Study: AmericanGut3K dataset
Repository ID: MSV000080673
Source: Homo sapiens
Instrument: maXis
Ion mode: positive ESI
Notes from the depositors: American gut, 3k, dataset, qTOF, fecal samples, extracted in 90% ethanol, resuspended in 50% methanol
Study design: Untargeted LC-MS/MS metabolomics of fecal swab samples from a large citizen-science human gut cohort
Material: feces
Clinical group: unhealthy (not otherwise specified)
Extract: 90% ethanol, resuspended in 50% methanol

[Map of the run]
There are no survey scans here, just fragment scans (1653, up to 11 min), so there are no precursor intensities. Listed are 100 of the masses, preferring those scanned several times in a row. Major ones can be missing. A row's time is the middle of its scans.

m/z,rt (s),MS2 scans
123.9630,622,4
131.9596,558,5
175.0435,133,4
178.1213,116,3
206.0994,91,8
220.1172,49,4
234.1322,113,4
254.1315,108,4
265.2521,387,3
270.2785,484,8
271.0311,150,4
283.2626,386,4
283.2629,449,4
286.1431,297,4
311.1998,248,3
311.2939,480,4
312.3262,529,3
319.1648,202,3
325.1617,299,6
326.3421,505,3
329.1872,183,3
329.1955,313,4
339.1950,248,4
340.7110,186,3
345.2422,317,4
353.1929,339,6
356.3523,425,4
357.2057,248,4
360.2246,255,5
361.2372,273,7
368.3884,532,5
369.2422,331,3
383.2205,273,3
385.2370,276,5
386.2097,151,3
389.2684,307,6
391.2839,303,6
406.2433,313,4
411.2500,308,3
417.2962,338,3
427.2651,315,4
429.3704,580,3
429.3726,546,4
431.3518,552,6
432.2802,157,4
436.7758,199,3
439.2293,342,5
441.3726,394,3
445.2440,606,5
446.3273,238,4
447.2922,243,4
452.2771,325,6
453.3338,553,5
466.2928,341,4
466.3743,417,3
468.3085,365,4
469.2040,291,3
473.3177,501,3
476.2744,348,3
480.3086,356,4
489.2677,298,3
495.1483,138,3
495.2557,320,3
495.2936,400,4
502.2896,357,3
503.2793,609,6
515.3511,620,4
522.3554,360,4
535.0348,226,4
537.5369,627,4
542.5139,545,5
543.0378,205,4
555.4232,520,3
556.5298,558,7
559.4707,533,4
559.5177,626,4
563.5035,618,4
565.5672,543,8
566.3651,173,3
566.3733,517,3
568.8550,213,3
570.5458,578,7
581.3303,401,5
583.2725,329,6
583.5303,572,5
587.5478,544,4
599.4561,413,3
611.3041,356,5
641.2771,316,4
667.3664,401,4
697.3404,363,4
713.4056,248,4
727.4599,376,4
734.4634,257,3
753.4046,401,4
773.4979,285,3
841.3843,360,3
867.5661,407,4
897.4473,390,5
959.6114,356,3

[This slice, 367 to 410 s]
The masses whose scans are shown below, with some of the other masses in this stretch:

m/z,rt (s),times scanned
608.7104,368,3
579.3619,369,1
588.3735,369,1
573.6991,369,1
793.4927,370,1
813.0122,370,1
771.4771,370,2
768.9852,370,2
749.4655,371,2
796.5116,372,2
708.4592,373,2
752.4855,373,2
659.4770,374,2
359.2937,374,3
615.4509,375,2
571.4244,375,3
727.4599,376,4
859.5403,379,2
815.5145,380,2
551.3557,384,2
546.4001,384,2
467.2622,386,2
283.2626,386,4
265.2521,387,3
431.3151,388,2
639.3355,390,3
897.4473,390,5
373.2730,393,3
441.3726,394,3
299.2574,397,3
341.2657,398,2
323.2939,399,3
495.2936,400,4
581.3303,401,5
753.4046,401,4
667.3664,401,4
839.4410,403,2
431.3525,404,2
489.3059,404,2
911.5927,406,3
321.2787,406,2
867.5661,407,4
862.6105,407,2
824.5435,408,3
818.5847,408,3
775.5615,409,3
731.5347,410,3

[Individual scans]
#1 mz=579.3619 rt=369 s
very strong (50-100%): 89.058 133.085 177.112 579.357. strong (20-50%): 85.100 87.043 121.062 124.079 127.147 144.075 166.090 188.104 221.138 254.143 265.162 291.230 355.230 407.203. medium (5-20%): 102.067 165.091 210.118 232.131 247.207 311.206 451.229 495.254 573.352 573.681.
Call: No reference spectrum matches. Formula: undetermined. Fragments with one fitting formula: 127.147 C9H19+, 89.058 C4H9O2+, 87.043 C4H7O2+, 85.100 C6H13+. Often a marker: 89.058 (polyethylene glycol unit); isomers are possible.

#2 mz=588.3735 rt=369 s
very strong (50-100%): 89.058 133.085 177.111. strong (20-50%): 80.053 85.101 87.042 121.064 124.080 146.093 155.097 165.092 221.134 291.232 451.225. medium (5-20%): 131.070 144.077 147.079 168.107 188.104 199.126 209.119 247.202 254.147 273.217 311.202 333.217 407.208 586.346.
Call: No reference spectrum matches. Formula: undetermined. Fragments with one fitting formula: 89.058 C4H9O2+, 87.042 C4H7O2+, 85.101 C6H13+. Often a marker: 89.058 (polyethylene glycol unit); isomers are possible.

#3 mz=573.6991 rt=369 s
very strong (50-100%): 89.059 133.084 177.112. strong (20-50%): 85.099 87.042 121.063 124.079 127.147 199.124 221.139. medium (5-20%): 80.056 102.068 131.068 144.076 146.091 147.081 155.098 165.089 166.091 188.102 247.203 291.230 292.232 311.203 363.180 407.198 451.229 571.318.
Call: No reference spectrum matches. Formula: undetermined. Fragments with one fitting formula: 127.147 C9H19+, 89.059 C4H9O2+, 85.099 C6H13+. Often a marker: 89.059 (polyethylene glycol unit); isomers are possible.

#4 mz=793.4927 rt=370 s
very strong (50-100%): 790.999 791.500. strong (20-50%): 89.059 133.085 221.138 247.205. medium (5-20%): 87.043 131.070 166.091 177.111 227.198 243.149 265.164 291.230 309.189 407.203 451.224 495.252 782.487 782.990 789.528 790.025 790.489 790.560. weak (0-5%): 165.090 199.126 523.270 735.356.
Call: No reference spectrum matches. Formula: undetermined. Fragments with one fitting formula: 89.059 C4H9O2+, 87.043 C4H7O2+. Often a marker: 89.059 (polyethylene glycol unit); isomers are possible.

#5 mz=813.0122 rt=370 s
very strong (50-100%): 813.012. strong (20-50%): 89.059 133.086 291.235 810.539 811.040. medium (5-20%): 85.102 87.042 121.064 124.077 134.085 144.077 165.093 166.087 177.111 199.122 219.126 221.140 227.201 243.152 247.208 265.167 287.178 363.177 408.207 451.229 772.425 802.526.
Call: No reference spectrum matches. Formula: undetermined. Fragments with one fitting formula: 89.059 C4H9O2+, 85.102 C6H13+. Often a marker: 89.059 (polyethylene glycol unit); isomers are possible.

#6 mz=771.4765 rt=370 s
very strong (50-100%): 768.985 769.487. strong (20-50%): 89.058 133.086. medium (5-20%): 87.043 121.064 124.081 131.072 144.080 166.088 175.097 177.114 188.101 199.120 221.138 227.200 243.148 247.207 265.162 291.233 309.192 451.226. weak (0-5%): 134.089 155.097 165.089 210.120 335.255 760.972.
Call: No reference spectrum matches. Formula: undetermined. Fragments with one fitting formula: 89.058 C4H9O2+, 87.043 C4H7O2+. Often a marker: 89.058 (polyethylene glycol unit); isomers are possible.

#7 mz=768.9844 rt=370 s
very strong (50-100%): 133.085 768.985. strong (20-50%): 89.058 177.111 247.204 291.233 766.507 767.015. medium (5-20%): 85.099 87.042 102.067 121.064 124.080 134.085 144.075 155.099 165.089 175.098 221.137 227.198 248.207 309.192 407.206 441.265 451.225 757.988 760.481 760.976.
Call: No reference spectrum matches. Formula: undetermined. Fragments with one fitting formula: 144.075 C5H10N3O2+, 89.058 C4H9O2+. Often a marker: 89.058 (polyethylene glycol unit); isomers are possible.

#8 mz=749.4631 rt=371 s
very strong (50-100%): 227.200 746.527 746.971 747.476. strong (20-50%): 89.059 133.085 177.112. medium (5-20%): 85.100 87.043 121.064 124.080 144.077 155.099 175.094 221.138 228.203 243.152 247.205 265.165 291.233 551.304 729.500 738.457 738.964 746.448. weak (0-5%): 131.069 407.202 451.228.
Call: Best ion formula, uncertain: C36H70NaO14+. This ion alone may not settle the call.

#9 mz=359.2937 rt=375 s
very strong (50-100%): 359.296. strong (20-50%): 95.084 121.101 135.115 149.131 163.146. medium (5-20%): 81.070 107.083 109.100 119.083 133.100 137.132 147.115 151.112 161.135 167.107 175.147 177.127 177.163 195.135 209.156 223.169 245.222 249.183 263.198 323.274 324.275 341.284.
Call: The ion is C24H39O2+. Likely class: Steroids and steroid derivatives. May be an in-source fragment.
Peaks: 81.070: C6H9+; 95.084: C7H11+; 109.100: C8H13+; 121.101: C9H13+; 133.100: C10H13+; 135.115: C10H15+; 137.132: C10H17+; 147.115: C11H15+; 149.131: C11H17+; 151.112: C10H15O+; 163.146: C12H19+; 175.147: C13H19+; 177.127: C12H17O+; 177.163: C13H21+; 223.169: C14H23O2+; 249.183: C16H25O2+; 263.198: C17H27O2+ (C7H12 lost); 323.274: C24H35+ (2 H2O lost); 341.284: C24H37O+ (H2O lost); 359.296: C24H39O2+ (precursor)

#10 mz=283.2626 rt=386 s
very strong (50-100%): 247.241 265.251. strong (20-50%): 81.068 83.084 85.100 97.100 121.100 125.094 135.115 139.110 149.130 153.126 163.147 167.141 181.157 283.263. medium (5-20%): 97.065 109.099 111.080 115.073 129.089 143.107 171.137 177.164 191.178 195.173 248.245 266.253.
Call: The ion is C18H35O2+.
Peaks: 83.084: C6H11+; 85.100: C6H13+; 97.065: C6H9O+; 97.100: C7H13+; 111.080: C7H11O+; 121.100: C9H13+; 135.115: C10H15+; 139.110: C9H15O+; 143.107: C8H15O2+; 153.126: C10H17O+; 167.141: C11H19O+; 171.137: C10H19O2+; 181.157: C12H21O+; 195.173: C13H23O+ (C5H12O lost); 247.241: C18H31+ (2 H2O lost); 265.251: C18H33O+ (H2O lost); 283.263: C18H35O2+ (precursor)

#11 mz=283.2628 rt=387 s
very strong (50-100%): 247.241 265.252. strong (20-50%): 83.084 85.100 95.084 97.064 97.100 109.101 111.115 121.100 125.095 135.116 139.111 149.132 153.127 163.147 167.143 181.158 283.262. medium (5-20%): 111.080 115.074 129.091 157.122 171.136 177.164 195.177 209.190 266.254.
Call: The ion is C18H35O2+. Likely class: Fatty Acyls.
Peaks: 83.084: C6H11+; 85.100: C6H13+; 95.084: C7H11+; 97.064: C6H9O+; 97.100: C7H13+; 109.101: C8H13+; 111.080: C7H11O+; 111.115: C8H15+; 115.074: C6H11O2+; 121.100: C9H13+; 125.095: C8H13O+; 129.091: C7H13O2+; 135.116: C10H15+; 139.111: C9H15O+; 149.132: C11H17+; 153.127: C10H17O+; 157.122: C9H17O2+; 167.143: C11H19O+; 171.136: C10H19O2+; 181.158: C12H21O+; 209.190: C14H25O+ (C4H10O lost); 247.241: C18H31+ (2 H2O lost); 265.252: C18H33O+ (H2O lost); 283.262: C18H35O2+ (precursor)

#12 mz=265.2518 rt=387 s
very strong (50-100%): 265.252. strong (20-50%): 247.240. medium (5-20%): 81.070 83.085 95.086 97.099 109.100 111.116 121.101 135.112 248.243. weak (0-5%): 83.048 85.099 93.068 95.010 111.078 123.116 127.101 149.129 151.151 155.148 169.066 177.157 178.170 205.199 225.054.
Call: The ion is C18H33O+. Likely class: Fatty Acyls.
Peaks: 81.070: C6H9+; 83.048: C5H7O+; 83.085: C6H11+; 93.068: C7H9+; 97.099: C7H13+; 109.100: C8H13+; 111.116: C8H15+; 121.101: C9H13+; 123.116: C9H15+; 247.240: C18H31+ (H2O lost); 265.252: C18H33O+ (precursor)

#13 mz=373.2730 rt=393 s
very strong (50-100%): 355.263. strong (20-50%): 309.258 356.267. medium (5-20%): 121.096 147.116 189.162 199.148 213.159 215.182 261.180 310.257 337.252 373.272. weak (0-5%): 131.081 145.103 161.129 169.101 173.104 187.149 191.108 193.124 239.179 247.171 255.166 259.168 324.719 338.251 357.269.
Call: The ion is C24H37O3+. Likely class: Steroids and steroid derivatives.
Peaks: 147.116: C11H15+; 169.101: C13H13+; 189.162: C14H21+; 199.148: C15H19+; 239.179: C18H23+; 259.168: C17H23O2+; 309.258: C23H33+ (CH2O2 + H2O lost); 337.252: C24H33O+ (2 H2O lost); 355.263: C24H35O2+ (H2O lost); 373.272: C24H37O3+ (precursor)

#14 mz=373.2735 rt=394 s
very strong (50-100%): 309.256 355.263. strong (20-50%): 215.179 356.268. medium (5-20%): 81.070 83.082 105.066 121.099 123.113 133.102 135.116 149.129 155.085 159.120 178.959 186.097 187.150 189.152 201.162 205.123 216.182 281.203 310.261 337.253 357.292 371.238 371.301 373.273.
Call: The ion is C24H37O3+. Likely class: Steroids and steroid derivatives.
Peaks: 81.070: C6H9+; 121.099: C9H13+; 135.116: C10H15+; 155.085: C12H11+; 201.162: C15H21+; 215.179: C16H23+; 309.256: C23H33+ (CH2O2 + H2O lost); 337.253: C24H33O+ (2 H2O lost); 355.263: C24H35O2+ (H2O lost); 373.273: C24H37O3+ (precursor)

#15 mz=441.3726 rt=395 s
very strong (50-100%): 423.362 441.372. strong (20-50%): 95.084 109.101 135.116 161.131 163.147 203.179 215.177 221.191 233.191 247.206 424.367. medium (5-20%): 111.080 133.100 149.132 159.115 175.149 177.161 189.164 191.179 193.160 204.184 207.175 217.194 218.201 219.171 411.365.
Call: The ion is C30H49O2+. Likely class: Prenol lipids.
Peaks: 95.084: C7H11+; 109.101: C8H13+; 111.080: C7H11O+; 133.100: C10H13+; 135.116: C10H15+; 149.132: C11H17+; 159.115: C12H15+; 161.131: C12H17+; 163.147: C12H19+; 189.164: C14H21+; 191.179: C14H23+; 203.179: C15H23+; 215.177: C16H23+; 217.194: C16H25+; 219.171: C15H23O+; 247.206: C17H27O+; 423.362: C30H47O+ (H2O lost); 441.372: C30H49O2+ (precursor)

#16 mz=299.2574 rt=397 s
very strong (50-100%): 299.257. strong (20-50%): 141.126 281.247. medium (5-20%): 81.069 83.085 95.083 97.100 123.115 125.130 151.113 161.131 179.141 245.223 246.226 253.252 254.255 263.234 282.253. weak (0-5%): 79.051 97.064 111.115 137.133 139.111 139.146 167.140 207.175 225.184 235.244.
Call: The ion is C18H35O3+.
Peaks: 81.069: C6H9+; 83.085: C6H11+; 97.064: C6H9O+; 97.100: C7H13+; 111.115: C8H15+; 123.115: C9H15+; 139.111: C9H15O+; 141.126: C9H17O+; 161.131: C12H17+; 225.184: C14H25O2+ (C4H10O lost); 253.252: C17H33O+ (CH2O2 lost); 263.234: C18H31O+ (2 H2O lost); 281.247: C18H33O2+ (H2O lost); 299.257: C18H35O3+ (precursor)

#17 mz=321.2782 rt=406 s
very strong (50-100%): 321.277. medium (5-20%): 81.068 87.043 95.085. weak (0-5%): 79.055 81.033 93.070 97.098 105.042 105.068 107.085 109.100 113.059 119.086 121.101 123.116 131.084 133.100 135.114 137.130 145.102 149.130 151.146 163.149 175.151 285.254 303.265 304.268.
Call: The ion is C21H37O2+. A better scan would help confirm this.
Peaks: 79.055: C6H7+; 81.033: C5H5O+; 81.068: C6H9+; 87.043: C4H7O2+; 93.070: C7H9+; 95.085: C7H11+; 105.068: C8H9+; 107.085: C8H11+; 109.100: C8H13+; 113.059: C6H9O2+; 119.086: C9H11+; 121.101: C9H13+; 123.116: C9H15+; 131.084: C10H11+; 133.100: C10H13+; 137.130: C10H17+; 149.130: C11H17+; 163.149: C12H19+; 285.254: C21H33+ (2 H2O lost); 303.265: C21H35O+ (H2O lost); 321.277: C21H37O2+ (precursor)
Candidates for C21H36O2 [M+H]+, with the chance of each: pregnanediol, CC(O)C1CCC2C3CCC4CC(O)CCC4(C)C3CCC12C: 0.23; 11,17-Dimethyl-5alpha-androstane-11beta,17beta-diol, CC1(O)CC2(C)C(CCC2(C)O)C2CCC3CCCCC3(C)C21: 0.06; bolasterone m, CC1CC2CC(O)CCC2(C)C2CCC3(C)C(CCC3(C)O)C12: 0.05; none of these: 0.66

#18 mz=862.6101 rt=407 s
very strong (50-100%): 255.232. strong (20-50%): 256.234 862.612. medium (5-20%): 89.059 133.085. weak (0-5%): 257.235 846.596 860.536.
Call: [M+NH4]+ of C42H84O16; probably CCCCCCCCCCCCCC(=O)OCCOCCOCCOCCOCCOCCOCCOCCOCCOCCOCCOCCOCCOCCO or a near isomer. Likely class: Fatty Acyls.
Peaks: 89.059: C4H9O2+; 133.085: C6H13O3+; 255.232: C16H31O2+; 862.612: C42H88NO16+ (precursor)

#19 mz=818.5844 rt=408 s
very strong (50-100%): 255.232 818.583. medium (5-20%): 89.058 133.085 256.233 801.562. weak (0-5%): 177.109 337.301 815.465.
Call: Tentatively CCCCCCCCCCCCCC(=O)OCCOCCOCCOCCOCCOCCOCCOCCOCCOCCOCCOCCOCCO or a related isomer (C40H80O15, [M+NH4]+). A better scan would help confirm this.
Peaks: 89.058: C4H9O2+; 133.085: C6H13O3+; 255.232: C16H31O2+; 818.583: C40H84NO15+ (precursor)

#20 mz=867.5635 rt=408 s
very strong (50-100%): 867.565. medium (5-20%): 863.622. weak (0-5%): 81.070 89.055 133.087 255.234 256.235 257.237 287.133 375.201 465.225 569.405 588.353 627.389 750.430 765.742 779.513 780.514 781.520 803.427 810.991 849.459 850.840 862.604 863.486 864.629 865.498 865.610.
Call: Appears at about the same time as scan 18, and the two masses fit one molecule, C42H84O16, as [M+NH4]+ there and [M+Na]+ here. The ion is then C42H84NaO16+.

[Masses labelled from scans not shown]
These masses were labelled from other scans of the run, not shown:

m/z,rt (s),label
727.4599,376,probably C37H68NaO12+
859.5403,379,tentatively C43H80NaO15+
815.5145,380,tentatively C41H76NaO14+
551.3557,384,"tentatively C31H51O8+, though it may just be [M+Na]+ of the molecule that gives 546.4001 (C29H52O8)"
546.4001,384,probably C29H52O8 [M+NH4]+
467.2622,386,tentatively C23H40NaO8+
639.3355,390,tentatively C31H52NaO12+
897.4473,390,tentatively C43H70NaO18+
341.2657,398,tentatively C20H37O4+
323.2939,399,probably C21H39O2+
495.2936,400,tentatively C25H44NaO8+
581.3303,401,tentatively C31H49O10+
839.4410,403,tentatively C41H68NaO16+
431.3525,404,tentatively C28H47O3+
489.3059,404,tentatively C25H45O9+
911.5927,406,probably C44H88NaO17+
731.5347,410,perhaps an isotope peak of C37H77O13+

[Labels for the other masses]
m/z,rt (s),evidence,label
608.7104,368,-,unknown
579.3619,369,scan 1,unknown
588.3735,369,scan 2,unknown
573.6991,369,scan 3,unknown
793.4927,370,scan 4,unknown
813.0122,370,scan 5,unknown
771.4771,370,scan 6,unknown
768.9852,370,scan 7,unknown
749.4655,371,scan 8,tentatively C36H70NaO14+
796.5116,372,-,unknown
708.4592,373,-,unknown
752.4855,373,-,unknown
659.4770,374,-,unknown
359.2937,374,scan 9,C24H39O2+
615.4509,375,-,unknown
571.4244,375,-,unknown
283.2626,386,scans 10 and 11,C18H35O2+
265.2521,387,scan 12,C18H33O+
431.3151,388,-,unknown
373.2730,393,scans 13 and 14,C24H37O3+
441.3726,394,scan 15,C30H49O2+
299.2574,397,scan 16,C18H35O3+
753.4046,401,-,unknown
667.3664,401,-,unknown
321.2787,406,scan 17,probably C21H37O2+
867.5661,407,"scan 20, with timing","probably [M+Na]+ of the molecule that gives 862.6105 (C42H84O16), usually a lab contaminant"
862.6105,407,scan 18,"likely CCCCCCCCCCCCCC(=O)OCCOCCOCCOCCOCCOCCOCCOCCOCCOCCOCCOCCOCCOCCO or an isomer, C42H84O16 [M+NH4]+, usually a lab contaminant"
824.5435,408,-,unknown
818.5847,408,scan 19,"tentatively CCCCCCCCCCCCCC(=O)OCCOCCOCCOCCOCCOCCOCCOCCOCCOCCOCCOCCOCCO or an isomer, C40H80O15 [M+NH4]+, usually a lab contaminant"
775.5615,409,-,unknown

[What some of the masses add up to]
- At 407 s, 2 masses probably come from one molecule, likely CCCCCCCCCCCCCC(=O)OCCOCCOCCOCCOCCOCCOCCOCCOCCOCCOCCOCCOCCOCCO or an isomer (C42H84O16), usually a lab contaminant: 862.6105 [M+NH4]+ and 867.5661 [M+Na]+.